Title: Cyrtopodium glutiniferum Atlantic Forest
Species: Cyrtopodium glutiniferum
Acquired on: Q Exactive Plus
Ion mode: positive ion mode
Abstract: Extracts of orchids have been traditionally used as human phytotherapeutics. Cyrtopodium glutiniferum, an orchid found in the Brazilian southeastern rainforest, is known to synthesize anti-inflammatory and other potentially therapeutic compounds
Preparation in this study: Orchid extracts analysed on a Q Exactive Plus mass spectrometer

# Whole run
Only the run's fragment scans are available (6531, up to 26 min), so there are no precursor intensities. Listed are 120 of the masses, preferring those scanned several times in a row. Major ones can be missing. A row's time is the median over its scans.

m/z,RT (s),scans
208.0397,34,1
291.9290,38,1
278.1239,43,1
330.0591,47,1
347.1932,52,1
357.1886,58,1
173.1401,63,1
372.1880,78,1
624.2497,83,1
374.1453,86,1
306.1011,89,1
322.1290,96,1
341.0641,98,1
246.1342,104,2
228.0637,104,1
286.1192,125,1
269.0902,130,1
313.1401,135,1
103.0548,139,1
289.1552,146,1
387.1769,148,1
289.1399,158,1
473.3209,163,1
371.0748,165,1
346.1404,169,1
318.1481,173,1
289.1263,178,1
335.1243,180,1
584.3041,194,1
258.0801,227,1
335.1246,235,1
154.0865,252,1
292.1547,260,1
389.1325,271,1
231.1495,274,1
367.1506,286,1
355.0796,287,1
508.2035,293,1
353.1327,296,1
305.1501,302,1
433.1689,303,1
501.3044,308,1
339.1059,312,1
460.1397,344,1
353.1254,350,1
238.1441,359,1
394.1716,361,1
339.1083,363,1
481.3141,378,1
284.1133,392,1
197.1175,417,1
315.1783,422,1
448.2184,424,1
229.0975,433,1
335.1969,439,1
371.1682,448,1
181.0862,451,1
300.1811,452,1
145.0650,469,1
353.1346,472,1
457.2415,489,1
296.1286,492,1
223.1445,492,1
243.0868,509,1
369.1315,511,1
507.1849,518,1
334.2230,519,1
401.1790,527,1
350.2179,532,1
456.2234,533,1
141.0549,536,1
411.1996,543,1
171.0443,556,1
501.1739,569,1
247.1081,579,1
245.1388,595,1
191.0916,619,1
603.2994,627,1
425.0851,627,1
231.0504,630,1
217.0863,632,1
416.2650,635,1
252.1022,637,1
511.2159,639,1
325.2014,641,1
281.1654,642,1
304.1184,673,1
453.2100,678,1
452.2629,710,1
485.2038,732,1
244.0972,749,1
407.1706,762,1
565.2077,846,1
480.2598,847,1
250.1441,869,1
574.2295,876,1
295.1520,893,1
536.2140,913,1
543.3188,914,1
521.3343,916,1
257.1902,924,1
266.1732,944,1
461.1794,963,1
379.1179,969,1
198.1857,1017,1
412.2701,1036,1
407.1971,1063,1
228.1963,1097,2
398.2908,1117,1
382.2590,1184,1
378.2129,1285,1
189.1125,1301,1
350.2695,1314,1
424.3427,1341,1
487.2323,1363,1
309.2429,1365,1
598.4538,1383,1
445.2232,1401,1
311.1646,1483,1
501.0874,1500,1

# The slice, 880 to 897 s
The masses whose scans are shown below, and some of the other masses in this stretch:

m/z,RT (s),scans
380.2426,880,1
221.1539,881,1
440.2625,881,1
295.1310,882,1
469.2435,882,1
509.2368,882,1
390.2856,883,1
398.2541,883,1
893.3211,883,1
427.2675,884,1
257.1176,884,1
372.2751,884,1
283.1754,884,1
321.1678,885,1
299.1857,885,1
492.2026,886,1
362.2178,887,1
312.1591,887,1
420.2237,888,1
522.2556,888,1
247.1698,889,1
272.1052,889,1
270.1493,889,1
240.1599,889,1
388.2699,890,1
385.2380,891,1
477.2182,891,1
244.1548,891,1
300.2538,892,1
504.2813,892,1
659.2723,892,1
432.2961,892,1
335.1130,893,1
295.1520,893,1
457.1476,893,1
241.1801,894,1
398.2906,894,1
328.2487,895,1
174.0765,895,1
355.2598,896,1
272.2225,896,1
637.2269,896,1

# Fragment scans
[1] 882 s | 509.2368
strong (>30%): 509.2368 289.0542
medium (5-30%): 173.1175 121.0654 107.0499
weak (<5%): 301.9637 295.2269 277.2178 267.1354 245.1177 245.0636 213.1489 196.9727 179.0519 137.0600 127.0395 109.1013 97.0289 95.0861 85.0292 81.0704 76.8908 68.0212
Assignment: C24H38NaO10+; most likely C24H38O10 as [M+Na]+. No structure assigned.
Assigned peaks: 81.0704 C6H9+; 85.0292 C4H5O2+; 95.0861 C7H11+; 97.0289 C5H5O2+; 107.0499 C7H7O+; 109.1013 C8H13+; 121.0654 C8H9O+; 127.0395 C6H7O3+; 137.0600 C8H9O2+; 173.1175 C9H17O3+; 213.1489 C12H21O3+; 245.0636 C8H14NaO7+; 245.1177 C15H17O3+; 277.2178 C18H29O2+; 289.0542 C9H14NaO9+; 509.2368 precursor

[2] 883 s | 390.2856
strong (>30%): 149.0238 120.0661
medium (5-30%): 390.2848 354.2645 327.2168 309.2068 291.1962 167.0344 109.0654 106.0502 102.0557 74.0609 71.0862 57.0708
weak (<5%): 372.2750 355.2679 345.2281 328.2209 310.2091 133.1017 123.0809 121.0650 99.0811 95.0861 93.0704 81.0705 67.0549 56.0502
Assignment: Composition C20H40NO6+; not identified further. This ion alone may not settle the call.
Assigned peaks: 57.0708 C4H9+; 71.0862 C5H11+; 74.0609 C3H8NO+; 81.0705 C6H9+; 102.0557 C4H8NO2+; 106.0502 C3H8NO3+; 109.0654 C7H9O+; 120.0661 C4H10NO3+; 149.0238 C8H5O3+; 167.0344 C8H7O4+; 291.1962 C18H27O3+; 309.2068 C18H29O4+; 390.2848 precursor

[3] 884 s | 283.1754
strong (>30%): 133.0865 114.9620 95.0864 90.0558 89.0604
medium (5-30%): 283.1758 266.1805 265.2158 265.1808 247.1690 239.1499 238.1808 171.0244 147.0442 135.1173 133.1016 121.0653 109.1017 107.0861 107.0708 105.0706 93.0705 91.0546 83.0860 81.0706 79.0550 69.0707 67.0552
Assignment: By mass alone: 133.0865 C6H13O3+, 107.0708 C4H11O3+, 95.0864 C7H11+, 90.0558 C3H8NO2+, 89.0604 C4H9O2+, 83.0860 C6H11+, 81.0706 C6H9+, 79.0550 C6H7+, 69.0707 C5H9+. Possible markers: 133.0865 (polyethylene glycol unit), 89.0604 (polyethylene glycol unit).

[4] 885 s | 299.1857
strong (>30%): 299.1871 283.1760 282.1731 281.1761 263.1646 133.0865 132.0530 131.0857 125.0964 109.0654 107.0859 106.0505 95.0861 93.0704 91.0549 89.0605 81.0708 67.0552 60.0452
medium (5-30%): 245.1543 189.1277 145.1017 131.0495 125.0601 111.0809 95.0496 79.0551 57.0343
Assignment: Composition C16H27O5+; not identified further.
Chance of each structure for C16H26O5 [M+H]+: Artemether, COC1OC2OC3(C)CCC4C(C)CCC(C1C)C24OO3, p=14%; other, p=86%
Assigned peaks: 57.0343 C3H5O+; 67.0552 C5H7+; 79.0551 C6H7+; 81.0708 C6H9+; 89.0605 C4H9O2+; 91.0549 C7H7+; 93.0704 C7H9+; 95.0496 C6H7O+; 95.0861 C7H11+; 107.0859 C8H11+; 109.0654 C7H9O+; 111.0809 C7H11O+; 125.0601 C7H9O2+; 125.0964 C8H13O+; 131.0495 C9H7O+; 131.0857 C10H11+; 133.0865 C6H13O3+; 145.1017 C11H13+; 189.1277 C13H17O+; 245.1543 C16H21O2+; 263.1646 C16H23O3+; 281.1761 C16H25O4+; 299.1871 precursor

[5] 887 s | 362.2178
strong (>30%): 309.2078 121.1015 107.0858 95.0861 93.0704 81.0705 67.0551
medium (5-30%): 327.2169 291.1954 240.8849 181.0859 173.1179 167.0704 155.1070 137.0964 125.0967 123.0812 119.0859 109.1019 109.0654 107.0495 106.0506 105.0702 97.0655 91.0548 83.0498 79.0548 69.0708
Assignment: Ion formula probably C17H32NO7+. This spectrum alone may not be enough to confirm it.
Assigned peaks: 67.0551 C5H7+; 69.0708 C5H9+; 79.0548 C6H7+; 81.0705 C6H9+; 83.0498 C5H7O+; 91.0548 C7H7+; 93.0704 C7H9+; 95.0861 C7H11+; 97.0655 C6H9O+; 105.0702 C8H9+; 107.0495 C7H7O+; 107.0858 C8H11+; 109.0654 C7H9O+; 109.1019 C8H13+; 119.0859 C9H11+; 121.1015 C9H13+; 123.0812 C8H11O+; 125.0967 C8H13O+; 137.0964 C9H13O+; 155.1070 C9H15O2+; 167.0704 C9H11O3+; 173.1179 C9H17O3+; 181.0859 C10H13O3+

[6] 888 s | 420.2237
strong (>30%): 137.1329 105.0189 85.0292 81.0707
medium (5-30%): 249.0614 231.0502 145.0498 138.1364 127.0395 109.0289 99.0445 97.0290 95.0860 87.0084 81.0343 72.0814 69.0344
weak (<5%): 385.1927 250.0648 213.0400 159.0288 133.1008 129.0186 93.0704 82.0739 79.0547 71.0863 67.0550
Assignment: C19H34NO9+; most likely C19H30O9 as [M+NH4]+. No structure assigned.
Chance of each structure for C19H30O9 [M+NH4]+: C=CC(C)(CCC=C(C)C)OC1OC(COC(=O)CC(=O)O)C(O)C(O)C1O, p=44%; CC(C)=CCCC(C)=CCOC1OC(COC(=O)CC(=O)O)C(O)C(O)C1O, p=33%; other, p=23%
Assigned peaks: 69.0344 C4H5O+; 81.0343 C5H5O+; 81.0707 C6H9+; 85.0292 C4H5O2+; 87.0084 C3H3O3+; 95.0860 C7H11+; 97.0290 C5H5O2+; 99.0445 C5H7O2+; 105.0189 C3H5O4+; 109.0289 C6H5O2+; 127.0395 C6H7O3+; 137.1329 C10H17+; 145.0498 C6H9O4+; 231.0502 C9H11O7+; 249.0614 C9H13O8+

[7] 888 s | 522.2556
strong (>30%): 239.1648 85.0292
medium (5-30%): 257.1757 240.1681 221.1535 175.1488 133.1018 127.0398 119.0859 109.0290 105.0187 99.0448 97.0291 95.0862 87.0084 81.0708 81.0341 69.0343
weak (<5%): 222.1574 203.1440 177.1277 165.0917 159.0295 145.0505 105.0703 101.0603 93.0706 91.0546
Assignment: C23H40NO12+; most likely C23H36O12 as [M+NH4]+. No structure assigned.
Assigned peaks: 69.0343 C4H5O+; 81.0341 C5H5O+; 81.0708 C6H9+; 85.0292 C4H5O2+; 87.0084 C3H3O3+; 91.0546 C7H7+; 93.0706 C7H9+; 95.0862 C7H11+; 97.0291 C5H5O2+; 99.0448 C5H7O2+; 101.0603 C5H9O2+; 105.0187 C3H5O4+; 109.0290 C6H5O2+; 119.0859 C9H11+; 127.0398 C6H7O3+; 133.1018 C10H13+; 145.0505 C6H9O4+; 159.0295 C6H7O5+; 165.0917 C10H13O2+; 175.1488 C13H19+; 177.1277 C12H17O+; 203.1440 C14H19O+; 239.1648 C14H23O3+; 257.1757 C14H25O4+

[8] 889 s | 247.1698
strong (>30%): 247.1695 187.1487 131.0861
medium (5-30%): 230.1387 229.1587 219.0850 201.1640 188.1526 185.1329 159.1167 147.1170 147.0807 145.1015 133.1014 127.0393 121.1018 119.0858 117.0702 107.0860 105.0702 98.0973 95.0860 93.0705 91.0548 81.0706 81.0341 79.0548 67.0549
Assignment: Composition C16H23O2+; not identified further.
Assigned peaks: 67.0549 C5H7+; 79.0548 C6H7+; 81.0341 C5H5O+; 81.0706 C6H9+; 91.0548 C7H7+; 93.0705 C7H9+; 95.0860 C7H11+; 105.0702 C8H9+; 107.0860 C8H11+; 117.0702 C9H9+; 119.0858 C9H11+; 121.1018 C9H13+; 131.0861 C10H11+; 133.1014 C10H13+; 145.1015 C11H13+; 147.0807 C10H11O+; 147.1170 C11H15+; 159.1167 C12H15+; 185.1329 C14H17+; 187.1487 C14H19+; 201.1640 C15H21+; 247.1695 precursor

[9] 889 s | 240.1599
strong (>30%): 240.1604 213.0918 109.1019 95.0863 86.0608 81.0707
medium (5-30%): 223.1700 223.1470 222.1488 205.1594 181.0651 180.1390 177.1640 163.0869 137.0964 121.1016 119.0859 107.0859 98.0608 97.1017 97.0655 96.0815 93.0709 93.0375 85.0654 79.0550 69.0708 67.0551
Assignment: Composition C13H22NO3+; not identified further.
Assigned peaks: 67.0551 C5H7+; 69.0708 C5H9+; 79.0550 C6H7+; 81.0707 C6H9+; 85.0654 C5H9O+; 86.0608 C4H8NO+; 93.0709 C7H9+; 95.0863 C7H11+; 96.0815 C6H10N+; 97.0655 C6H9O+; 97.1017 C7H13+; 98.0608 C5H8NO+; 107.0859 C8H11+; 109.1019 C8H13+; 119.0859 C9H11+; 121.1016 C9H13+; 137.0964 C9H13O+; 180.1390 C11H18NO+; 240.1604 precursor

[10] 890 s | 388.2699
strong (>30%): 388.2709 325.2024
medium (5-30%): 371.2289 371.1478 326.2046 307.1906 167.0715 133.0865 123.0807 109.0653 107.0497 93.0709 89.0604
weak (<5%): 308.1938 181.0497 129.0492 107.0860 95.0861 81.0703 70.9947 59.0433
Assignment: Composition C20H38NO6+; not identified further. This ion alone may not settle the call.
Assigned peaks: 81.0703 C6H9+; 89.0604 C4H9O2+; 93.0709 C7H9+; 95.0861 C7H11+; 107.0497 C7H7O+; 107.0860 C8H11+; 109.0653 C7H9O+; 123.0807 C8H11O+; 133.0865 C6H13O3+; 167.0715 C9H11O3+; 181.0497 C9H9O4+; 325.2024 C18H29O5+; 388.2709 precursor

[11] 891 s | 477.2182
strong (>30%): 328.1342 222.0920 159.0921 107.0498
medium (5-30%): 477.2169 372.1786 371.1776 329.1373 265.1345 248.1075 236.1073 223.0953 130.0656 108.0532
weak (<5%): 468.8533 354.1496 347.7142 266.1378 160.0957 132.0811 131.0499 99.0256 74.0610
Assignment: C31H29N2O3+; most likely C31H28N2O3 as [M+H]+. No structure assigned.
Assigned peaks: 107.0498 C7H7O+; 130.0656 C9H8N+; 132.0811 C9H10N+; 159.0921 C10H11N2+; 222.0920 C15H12NO+; 236.1073 C16H14NO+; 248.1075 C17H14NO+; 265.1345 C17H17N2O+; 328.1342 C22H18NO2+; 371.1776 C24H23N2O2+; 477.2169 precursor

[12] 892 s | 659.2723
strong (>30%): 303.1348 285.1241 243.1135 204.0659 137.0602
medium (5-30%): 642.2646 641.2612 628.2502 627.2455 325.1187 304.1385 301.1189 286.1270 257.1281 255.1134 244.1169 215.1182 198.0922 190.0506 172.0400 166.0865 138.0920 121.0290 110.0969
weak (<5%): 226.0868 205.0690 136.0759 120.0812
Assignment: C35H39N4O9+; most likely C35H38N4O9 as [M+H]+. No structure assigned. Class: Tetrapyrroles and derivatives.
Chance of each structure for C35H38N4O9 [M+H]+: COC(=O)C1C(=O)c2c([nH]c(Cc3[nH]c(C=O)c(C)c3CCO)c2C)C1c1[nH]c(C=C2NC(=O)C(C3CO3)=C2C)c(C)c1CCC(=O)O (in silico), p=10%; other, p=90%
Assigned peaks: 110.0969 C7H12N+; 120.0812 C8H10N+; 121.0290 C7H5O2+; 136.0759 C8H10NO+; 137.0602 C8H9O2+; 138.0920 C8H12NO+; 166.0865 C9H12NO2+; 172.0400 C10H6NO2+; 190.0506 C10H8NO3+; 198.0922 C13H12NO+; 204.0659 C11H10NO3+; 215.1182 C13H15N2O+; 226.0868 C14H12NO2+; 243.1135 C14H15N2O2+; 255.1134 C15H15N2O2+; 285.1241 C16H17N2O3+; 301.1189 C16H17N2O4+; 303.1348 C16H19N2O4+

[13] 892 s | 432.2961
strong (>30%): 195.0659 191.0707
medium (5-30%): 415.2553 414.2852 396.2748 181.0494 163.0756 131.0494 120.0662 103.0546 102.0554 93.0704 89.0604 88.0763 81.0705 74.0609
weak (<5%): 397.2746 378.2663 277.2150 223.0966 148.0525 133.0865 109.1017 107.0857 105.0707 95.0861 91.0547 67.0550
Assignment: C22H42NO7+; most likely C22H41NO7 as [M+H]+. No structure assigned. Class: Carboxylic acids and derivatives. This scan alone may not settle the call.
Assigned peaks: 74.0609 C3H8NO+; 81.0705 C6H9+; 88.0763 C4H10NO+; 89.0604 C4H9O2+; 91.0547 C7H7+; 93.0704 C7H9+; 95.0861 C7H11+; 102.0554 C4H8NO2+; 103.0546 C8H7+; 105.0707 C8H9+; 107.0857 C8H11+; 109.1017 C8H13+; 120.0662 C4H10NO3+; 131.0494 C9H7O+; 133.0865 C6H13O3+; 163.0756 C10H11O2+; 191.0707 C11H11O3+; 195.0659 C10H11O4+; 223.0966 C12H15O4+; 378.2663 C22H36NO4+

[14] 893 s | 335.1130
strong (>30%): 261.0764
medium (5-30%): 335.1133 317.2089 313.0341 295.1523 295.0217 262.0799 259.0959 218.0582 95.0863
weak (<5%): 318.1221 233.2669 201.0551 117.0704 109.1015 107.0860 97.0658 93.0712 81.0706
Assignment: C17H19O7+; most likely C17H18O7 as [M+H]+. No structure assigned.
Assigned peaks: 81.0706 C6H9+; 93.0712 C7H9+; 95.0863 C7H11+; 97.0658 C6H9O+; 107.0860 C8H11+; 117.0704 C9H9+; 201.0551 C12H9O3+; 261.0764 C14H13O5+; 335.1133 precursor

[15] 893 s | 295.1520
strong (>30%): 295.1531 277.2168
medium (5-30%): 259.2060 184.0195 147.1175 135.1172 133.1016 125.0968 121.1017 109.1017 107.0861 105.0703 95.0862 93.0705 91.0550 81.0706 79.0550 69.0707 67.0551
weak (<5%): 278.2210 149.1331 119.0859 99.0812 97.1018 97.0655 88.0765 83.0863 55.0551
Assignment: Ion formula probably C14H24NaO5+.
Assigned peaks: 55.0551 C4H7+; 67.0551 C5H7+; 69.0707 C5H9+; 79.0550 C6H7+; 81.0706 C6H9+; 83.0863 C6H11+; 91.0550 C7H7+; 93.0705 C7H9+; 95.0862 C7H11+; 97.0655 C6H9O+; 97.1018 C7H13+; 99.0812 C6H11O+; 105.0703 C8H9+; 107.0861 C8H11+; 109.1017 C8H13+; 119.0859 C9H11+; 121.1017 C9H13+; 125.0968 C8H13O+; 133.1016 C10H13+; 135.1172 C10H15+; 147.1175 C11H15+; 149.1331 C11H17+; 295.1531 precursor

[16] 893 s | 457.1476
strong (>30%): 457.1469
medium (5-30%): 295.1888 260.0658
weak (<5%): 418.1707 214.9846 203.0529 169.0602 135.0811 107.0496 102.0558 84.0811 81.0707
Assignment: Ion formula probably C22H26NaO9+. This scan alone may not settle the call.

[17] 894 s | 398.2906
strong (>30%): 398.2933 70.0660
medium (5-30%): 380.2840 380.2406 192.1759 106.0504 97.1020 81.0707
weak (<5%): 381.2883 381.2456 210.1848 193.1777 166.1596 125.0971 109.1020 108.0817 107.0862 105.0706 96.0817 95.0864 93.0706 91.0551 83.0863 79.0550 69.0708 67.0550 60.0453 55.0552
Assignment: C22H40NO5+; most likely C22H39NO5 as [M+H]+. No structure assigned.
Assigned peaks: 55.0552 C4H7+; 60.0453 C2H6NO+; 67.0550 C5H7+; 69.0708 C5H9+; 70.0660 C4H8N+; 79.0550 C6H7+; 81.0707 C6H9+; 83.0863 C6H11+; 91.0551 C7H7+; 93.0706 C7H9+; 95.0864 C7H11+; 96.0817 C6H10N+; 97.1020 C7H13+; 105.0706 C8H9+; 106.0504 C3H8NO3+; 107.0862 C8H11+; 108.0817 C7H10N+; 109.1020 C8H13+; 125.0971 C8H13O+; 166.1596 C11H20N+; 192.1759 C13H22N+; 398.2933 precursor

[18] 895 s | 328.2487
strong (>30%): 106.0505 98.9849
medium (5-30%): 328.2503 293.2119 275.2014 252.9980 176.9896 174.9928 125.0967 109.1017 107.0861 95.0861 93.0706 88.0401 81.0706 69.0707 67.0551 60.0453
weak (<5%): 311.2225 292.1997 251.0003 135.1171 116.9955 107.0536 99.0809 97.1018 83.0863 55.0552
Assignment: C18H34NO4+; most likely C18H33NO4 as [M+H]+. No structure assigned. Class: Carboxylic acids and derivatives.
Assigned peaks: 55.0552 C4H7+; 60.0453 C2H6NO+; 67.0551 C5H7+; 69.0707 C5H9+; 81.0706 C6H9+; 83.0863 C6H11+; 88.0401 C3H6NO2+; 93.0706 C7H9+; 95.0861 C7H11+; 106.0505 C3H8NO3+; 107.0861 C8H11+; 109.1017 C8H13+; 125.0967 C8H13O+; 275.2014 C18H27O2+; 293.2119 C18H29O3+; 328.2503 precursor

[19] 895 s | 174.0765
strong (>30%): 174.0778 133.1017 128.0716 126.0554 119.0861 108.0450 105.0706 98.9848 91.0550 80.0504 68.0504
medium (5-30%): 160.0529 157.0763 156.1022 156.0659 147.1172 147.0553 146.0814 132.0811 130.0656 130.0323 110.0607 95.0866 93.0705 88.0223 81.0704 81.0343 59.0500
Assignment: Ion formula probably C7H12NO4+.

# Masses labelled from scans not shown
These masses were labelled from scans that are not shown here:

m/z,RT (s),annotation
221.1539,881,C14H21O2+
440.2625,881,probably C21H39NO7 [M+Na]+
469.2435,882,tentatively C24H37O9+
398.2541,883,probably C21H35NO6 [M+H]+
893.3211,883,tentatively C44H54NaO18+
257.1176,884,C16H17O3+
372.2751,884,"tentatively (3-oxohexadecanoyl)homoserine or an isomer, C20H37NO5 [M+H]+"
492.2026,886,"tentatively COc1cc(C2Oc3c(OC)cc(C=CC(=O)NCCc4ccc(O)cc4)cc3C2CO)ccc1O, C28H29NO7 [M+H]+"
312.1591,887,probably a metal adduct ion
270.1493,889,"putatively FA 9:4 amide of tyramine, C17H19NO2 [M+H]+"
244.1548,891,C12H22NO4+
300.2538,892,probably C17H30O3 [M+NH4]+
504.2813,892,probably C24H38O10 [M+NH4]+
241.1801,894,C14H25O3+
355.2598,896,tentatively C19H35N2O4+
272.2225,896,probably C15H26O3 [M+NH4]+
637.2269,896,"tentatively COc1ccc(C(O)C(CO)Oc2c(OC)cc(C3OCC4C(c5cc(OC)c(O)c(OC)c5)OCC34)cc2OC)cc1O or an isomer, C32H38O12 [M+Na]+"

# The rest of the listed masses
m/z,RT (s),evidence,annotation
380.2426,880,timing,probably [M+H-H2O]+ of the molecule that gives 398.2541 (C21H35NO6)
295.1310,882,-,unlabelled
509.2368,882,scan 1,probably C24H38O10 [M+Na]+
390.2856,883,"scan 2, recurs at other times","probably C20H40NO6+ (perhaps background, or a peak's tail)"
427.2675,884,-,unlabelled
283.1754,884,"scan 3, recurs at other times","unlabelled (perhaps background, or a peak's tail)"
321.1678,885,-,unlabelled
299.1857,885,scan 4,C16H27O5+
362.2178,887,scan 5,tentatively C17H32NO7+
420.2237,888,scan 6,probably C19H30O9 [M+NH4]+
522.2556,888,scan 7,probably C23H36O12 [M+NH4]+
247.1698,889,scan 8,C16H23O2+
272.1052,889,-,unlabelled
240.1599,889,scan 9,C13H22NO3+
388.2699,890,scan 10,probably C20H38NO6+
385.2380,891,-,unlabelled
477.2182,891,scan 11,probably C31H28N2O3 [M+H]+
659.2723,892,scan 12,probably C35H38N4O9 [M+H]+
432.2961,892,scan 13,probably C22H41NO7 [M+H]+
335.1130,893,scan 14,probably C17H18O7 [M+H]+
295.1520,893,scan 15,tentatively C14H24NaO5+
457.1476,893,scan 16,tentatively C22H26NaO9+
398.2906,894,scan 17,probably C22H39NO5 [M+H]+
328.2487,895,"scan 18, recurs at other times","probably C18H33NO4 [M+H]+ (perhaps background, or a peak's tail)"
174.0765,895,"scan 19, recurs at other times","tentatively C7H12NO4+ (perhaps background, or a peak's tail)"

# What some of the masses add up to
- At 883 s, 2 masses probably come from one molecule, C21H35NO6: 398.2541 [M+H]+ and 380.2426 [M+H-H2O]+.